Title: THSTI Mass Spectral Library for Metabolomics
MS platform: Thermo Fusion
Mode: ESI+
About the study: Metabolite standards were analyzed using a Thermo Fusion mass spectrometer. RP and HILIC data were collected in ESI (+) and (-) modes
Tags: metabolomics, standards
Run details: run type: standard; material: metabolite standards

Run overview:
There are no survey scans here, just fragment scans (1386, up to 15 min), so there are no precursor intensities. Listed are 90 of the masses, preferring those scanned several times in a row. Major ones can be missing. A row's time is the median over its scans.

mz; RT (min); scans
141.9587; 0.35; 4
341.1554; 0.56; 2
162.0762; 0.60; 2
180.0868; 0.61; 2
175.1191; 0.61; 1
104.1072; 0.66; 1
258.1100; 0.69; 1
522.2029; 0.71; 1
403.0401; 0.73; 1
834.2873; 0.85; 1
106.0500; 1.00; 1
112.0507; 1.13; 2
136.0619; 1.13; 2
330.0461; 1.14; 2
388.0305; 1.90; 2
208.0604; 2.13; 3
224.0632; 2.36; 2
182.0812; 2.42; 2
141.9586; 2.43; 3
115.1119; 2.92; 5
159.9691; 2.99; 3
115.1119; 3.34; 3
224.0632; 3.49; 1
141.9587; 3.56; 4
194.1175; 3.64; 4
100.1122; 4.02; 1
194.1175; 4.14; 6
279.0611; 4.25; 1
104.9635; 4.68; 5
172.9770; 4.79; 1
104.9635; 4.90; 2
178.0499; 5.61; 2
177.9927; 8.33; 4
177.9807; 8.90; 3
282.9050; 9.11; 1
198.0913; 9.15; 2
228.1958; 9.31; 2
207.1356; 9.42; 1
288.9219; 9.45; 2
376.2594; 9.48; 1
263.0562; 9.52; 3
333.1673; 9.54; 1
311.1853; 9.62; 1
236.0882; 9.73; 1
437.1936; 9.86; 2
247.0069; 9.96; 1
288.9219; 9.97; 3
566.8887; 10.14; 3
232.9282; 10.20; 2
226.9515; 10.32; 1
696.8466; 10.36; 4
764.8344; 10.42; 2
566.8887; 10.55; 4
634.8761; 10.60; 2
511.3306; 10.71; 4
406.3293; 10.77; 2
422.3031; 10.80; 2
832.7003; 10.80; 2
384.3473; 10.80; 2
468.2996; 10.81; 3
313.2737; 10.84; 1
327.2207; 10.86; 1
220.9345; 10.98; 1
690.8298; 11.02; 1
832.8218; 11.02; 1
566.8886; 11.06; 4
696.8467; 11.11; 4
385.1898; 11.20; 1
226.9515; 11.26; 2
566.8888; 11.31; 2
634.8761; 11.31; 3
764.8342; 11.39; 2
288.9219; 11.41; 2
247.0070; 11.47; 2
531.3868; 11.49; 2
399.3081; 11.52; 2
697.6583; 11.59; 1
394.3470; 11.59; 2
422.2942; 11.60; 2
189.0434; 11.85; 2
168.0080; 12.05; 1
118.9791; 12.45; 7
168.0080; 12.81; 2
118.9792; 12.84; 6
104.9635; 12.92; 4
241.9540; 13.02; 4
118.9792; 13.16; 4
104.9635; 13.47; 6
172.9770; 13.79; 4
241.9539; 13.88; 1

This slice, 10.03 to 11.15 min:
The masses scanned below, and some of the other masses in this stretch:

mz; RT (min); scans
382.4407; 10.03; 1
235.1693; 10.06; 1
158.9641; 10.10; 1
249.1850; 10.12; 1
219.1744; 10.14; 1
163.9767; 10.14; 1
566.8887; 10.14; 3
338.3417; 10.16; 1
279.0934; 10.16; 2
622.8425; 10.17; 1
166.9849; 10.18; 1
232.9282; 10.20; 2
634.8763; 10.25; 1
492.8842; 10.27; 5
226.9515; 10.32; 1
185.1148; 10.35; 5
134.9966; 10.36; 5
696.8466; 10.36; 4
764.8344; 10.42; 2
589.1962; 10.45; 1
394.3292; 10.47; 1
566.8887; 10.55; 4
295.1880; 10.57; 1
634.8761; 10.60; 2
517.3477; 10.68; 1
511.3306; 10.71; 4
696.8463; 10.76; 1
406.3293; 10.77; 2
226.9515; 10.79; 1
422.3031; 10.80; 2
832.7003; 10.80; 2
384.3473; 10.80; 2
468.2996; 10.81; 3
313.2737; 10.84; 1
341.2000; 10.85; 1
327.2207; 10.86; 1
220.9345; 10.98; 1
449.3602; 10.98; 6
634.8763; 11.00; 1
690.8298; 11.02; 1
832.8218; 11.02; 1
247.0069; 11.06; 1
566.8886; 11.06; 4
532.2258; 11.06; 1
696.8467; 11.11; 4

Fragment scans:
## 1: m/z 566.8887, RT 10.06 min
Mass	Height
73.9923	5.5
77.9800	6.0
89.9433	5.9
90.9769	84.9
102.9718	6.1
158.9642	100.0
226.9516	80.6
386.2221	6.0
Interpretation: Likely salt cluster ion.

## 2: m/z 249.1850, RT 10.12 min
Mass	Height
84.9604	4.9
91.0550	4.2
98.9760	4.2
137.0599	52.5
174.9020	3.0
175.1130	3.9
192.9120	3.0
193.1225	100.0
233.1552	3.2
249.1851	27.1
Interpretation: [M+H]+ of C16H24O2, probably 3',5'-Bis(tert-butyl)-4'-hydroxyacetophenone, CC(=O)c1cc(C(C)(C)C)c(O)c(C(C)(C)C)c1.
Annotated peaks:
- 91.0550 C7H7+
- 137.0599 C8H9O2+
- 193.1225 C12H17O2+
- 249.1851 precursor
Chance of each structure for C16H24O2 [M+H]+:
- 3',5'-Bis(tert-butyl)-4'-hydroxyacetophenone, CC(=O)c1cc(C(C)(C)C)c(O)c(C(C)(C)C)c1 (0.82)
- 1-(3,5-dibutyl-4-hydroxyphenyl)ethanone, CCCCc1cc(C(C)=O)cc(CCCC)c1O (0.04)
- something else (0.14)

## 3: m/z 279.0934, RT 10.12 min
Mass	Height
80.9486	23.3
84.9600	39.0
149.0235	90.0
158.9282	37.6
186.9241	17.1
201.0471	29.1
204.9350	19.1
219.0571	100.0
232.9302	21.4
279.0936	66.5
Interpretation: Ion formula C18H16OP+; adduct and structure open. Much of the strong signal is not assigned to this ion.

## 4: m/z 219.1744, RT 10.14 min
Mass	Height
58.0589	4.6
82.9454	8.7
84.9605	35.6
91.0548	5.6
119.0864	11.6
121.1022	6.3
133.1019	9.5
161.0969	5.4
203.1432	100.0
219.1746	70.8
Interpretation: Ion formula C15H23O+; adduct and structure open.
Annotated peaks:
- 91.0548 C7H7+
- 119.0864 C9H11+
- 121.1022 C9H13+
- 133.1019 C10H13+
- 161.0969 C11H13O+
- 203.1432 C14H19O+
- 219.1746 precursor
Chance of each structure for C15H22O [M+H]+:
- 2-[1-methyl-2,4-bis(prop-1-en-2-yl)cyclohexyl]ethenone, C=C(C)C1CCC(C)(C=C=O)C(C(=C)C)C1 (0.11)
- something else (0.89)

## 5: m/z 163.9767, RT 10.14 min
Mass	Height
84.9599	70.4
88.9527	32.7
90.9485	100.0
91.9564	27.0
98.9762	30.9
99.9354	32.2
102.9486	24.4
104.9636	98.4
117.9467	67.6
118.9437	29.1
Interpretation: Likely inorganic or metal-containing ion.

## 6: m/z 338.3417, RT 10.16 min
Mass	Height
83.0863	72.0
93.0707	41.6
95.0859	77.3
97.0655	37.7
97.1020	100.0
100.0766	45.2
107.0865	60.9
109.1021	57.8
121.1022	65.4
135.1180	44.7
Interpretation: Likely formula C22H43NO ([M+H]+, ion C22H44NO+).
Annotated peaks:
- 83.0863 C6H11+
- 93.0707 C7H9+
- 95.0859 C7H11+
- 97.0655 C6H9O+
- 97.1020 C7H13+
- 100.0766 C5H10NO+
- 107.0865 C8H11+
- 109.1021 C8H13+
- 121.1022 C9H13+
- 135.1180 C10H15+

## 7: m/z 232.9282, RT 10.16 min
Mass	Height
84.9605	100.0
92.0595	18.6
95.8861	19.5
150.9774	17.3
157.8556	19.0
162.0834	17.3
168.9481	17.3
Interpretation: Likely inorganic or metal-containing ion.

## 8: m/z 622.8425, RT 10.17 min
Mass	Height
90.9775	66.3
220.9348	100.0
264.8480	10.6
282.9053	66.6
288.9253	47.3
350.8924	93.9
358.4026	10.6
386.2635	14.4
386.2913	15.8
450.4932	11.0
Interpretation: Likely inorganic or metal-containing ion.

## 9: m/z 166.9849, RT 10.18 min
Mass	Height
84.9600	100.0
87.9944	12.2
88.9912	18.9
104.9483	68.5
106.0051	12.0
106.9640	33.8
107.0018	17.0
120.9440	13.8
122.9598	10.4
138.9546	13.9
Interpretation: Likely inorganic or metal-containing ion.

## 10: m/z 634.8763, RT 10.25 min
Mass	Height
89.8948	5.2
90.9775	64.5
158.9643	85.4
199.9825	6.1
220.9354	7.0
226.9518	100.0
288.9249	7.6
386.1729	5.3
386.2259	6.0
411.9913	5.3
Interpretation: Likely salt cluster ion.

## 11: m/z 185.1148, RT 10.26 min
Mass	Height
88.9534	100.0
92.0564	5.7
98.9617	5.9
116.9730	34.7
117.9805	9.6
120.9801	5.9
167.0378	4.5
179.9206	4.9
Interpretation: Likely inorganic or metal-containing ion.

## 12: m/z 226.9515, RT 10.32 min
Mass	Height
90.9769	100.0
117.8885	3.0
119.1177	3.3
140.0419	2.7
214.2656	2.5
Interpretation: Likely salt cluster ion.

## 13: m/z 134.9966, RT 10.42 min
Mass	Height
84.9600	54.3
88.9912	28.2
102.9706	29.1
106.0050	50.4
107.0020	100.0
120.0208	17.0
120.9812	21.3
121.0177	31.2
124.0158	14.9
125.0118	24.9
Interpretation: Reads as calcium adduct ion (CaC2H7O4+).

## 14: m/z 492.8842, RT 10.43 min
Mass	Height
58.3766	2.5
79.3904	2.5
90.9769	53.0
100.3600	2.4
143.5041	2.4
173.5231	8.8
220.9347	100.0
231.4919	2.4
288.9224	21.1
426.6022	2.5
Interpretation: Likely inorganic or metal-containing ion.

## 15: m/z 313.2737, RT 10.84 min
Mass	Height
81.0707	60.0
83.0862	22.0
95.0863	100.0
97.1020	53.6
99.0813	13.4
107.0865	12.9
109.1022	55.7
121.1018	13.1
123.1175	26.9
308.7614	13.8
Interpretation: Ion formula C19H37O3+; adduct and structure open.
Annotated peaks:
- 81.0707 C6H9+
- 83.0862 C6H11+
- 95.0863 C7H11+
- 97.1020 C7H13+
- 99.0813 C6H11O+
- 107.0865 C8H11+
- 109.1022 C8H13+
- 121.1018 C9H13+
- 123.1175 C9H15+

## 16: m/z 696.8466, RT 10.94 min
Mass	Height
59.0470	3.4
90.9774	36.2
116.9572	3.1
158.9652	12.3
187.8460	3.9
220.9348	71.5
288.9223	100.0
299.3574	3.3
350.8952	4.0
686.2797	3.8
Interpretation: Likely inorganic or metal-containing ion.

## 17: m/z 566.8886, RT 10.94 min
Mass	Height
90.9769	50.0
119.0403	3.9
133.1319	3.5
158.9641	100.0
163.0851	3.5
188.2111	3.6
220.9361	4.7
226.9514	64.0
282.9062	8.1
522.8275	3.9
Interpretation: Likely salt cluster ion.

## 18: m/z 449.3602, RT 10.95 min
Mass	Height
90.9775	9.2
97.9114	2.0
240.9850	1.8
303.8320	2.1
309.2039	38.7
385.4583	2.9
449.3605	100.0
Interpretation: Ion formula C26H50NaO4+; adduct and structure open. This scan alone may not settle the call.

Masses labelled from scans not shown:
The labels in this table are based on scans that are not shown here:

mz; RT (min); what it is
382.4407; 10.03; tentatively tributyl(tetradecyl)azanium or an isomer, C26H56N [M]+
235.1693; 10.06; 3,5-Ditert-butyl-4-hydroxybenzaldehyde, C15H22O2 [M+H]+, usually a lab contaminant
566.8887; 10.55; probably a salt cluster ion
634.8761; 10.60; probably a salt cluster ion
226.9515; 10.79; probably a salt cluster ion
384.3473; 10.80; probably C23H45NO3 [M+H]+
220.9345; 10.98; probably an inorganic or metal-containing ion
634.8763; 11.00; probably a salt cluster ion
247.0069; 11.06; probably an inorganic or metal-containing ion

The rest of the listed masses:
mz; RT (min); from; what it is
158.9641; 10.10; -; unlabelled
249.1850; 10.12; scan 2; likely 3',5'-Bis(tert-butyl)-4'-hydroxyacetophenone, C16H24O2 [M+H]+, usually a lab contaminant
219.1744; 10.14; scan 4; C15H23O+
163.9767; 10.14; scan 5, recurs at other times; probably an inorganic or metal-containing ion (perhaps background, or a peak's tail)
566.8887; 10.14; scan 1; probably a salt cluster ion
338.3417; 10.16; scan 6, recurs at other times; probably C22H43NO [M+H]+ (perhaps background, or a peak's tail)
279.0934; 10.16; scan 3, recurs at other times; probably C18H16OP+ (the spectrum may be mixed) (perhaps background, or a peak's tail)
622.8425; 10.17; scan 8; probably an inorganic or metal-containing ion
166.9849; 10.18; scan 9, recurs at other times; probably an inorganic or metal-containing ion (perhaps background, or a peak's tail)
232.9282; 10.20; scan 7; probably an inorganic or metal-containing ion
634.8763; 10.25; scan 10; probably a salt cluster ion
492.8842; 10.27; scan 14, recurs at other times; probably an inorganic or metal-containing ion (perhaps background, or a peak's tail)
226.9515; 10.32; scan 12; probably a salt cluster ion
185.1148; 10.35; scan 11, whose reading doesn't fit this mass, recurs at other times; unlabelled (perhaps background, or a peak's tail)
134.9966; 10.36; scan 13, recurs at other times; probably a calcium adduct ion (perhaps background, or a peak's tail)
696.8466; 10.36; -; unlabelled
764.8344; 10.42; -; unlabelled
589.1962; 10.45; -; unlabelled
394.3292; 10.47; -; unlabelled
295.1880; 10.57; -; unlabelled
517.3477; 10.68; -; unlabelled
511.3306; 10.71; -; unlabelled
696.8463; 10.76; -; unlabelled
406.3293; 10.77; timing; probably [M+Na]+ of the molecule that gives 384.3473 (C23H45NO3)
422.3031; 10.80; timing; probably [M+K]+ of the molecule that gives 384.3473 (C23H45NO3)
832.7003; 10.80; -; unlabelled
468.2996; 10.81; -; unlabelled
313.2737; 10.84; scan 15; C19H37O3+
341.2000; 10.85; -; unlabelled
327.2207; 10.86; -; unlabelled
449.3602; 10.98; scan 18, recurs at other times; probably C26H50NaO4+ (perhaps background, or a peak's tail)
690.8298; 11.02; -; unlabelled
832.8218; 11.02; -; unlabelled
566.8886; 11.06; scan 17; probably a salt cluster ion
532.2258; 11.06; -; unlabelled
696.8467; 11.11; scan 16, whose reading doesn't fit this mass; unlabelled

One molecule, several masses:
- At 10.80 min, 3 masses probably come from one molecule, C23H45NO3: 384.3473 [M+H]+, 406.3293 [M+Na]+ and 422.3031 [M+K]+.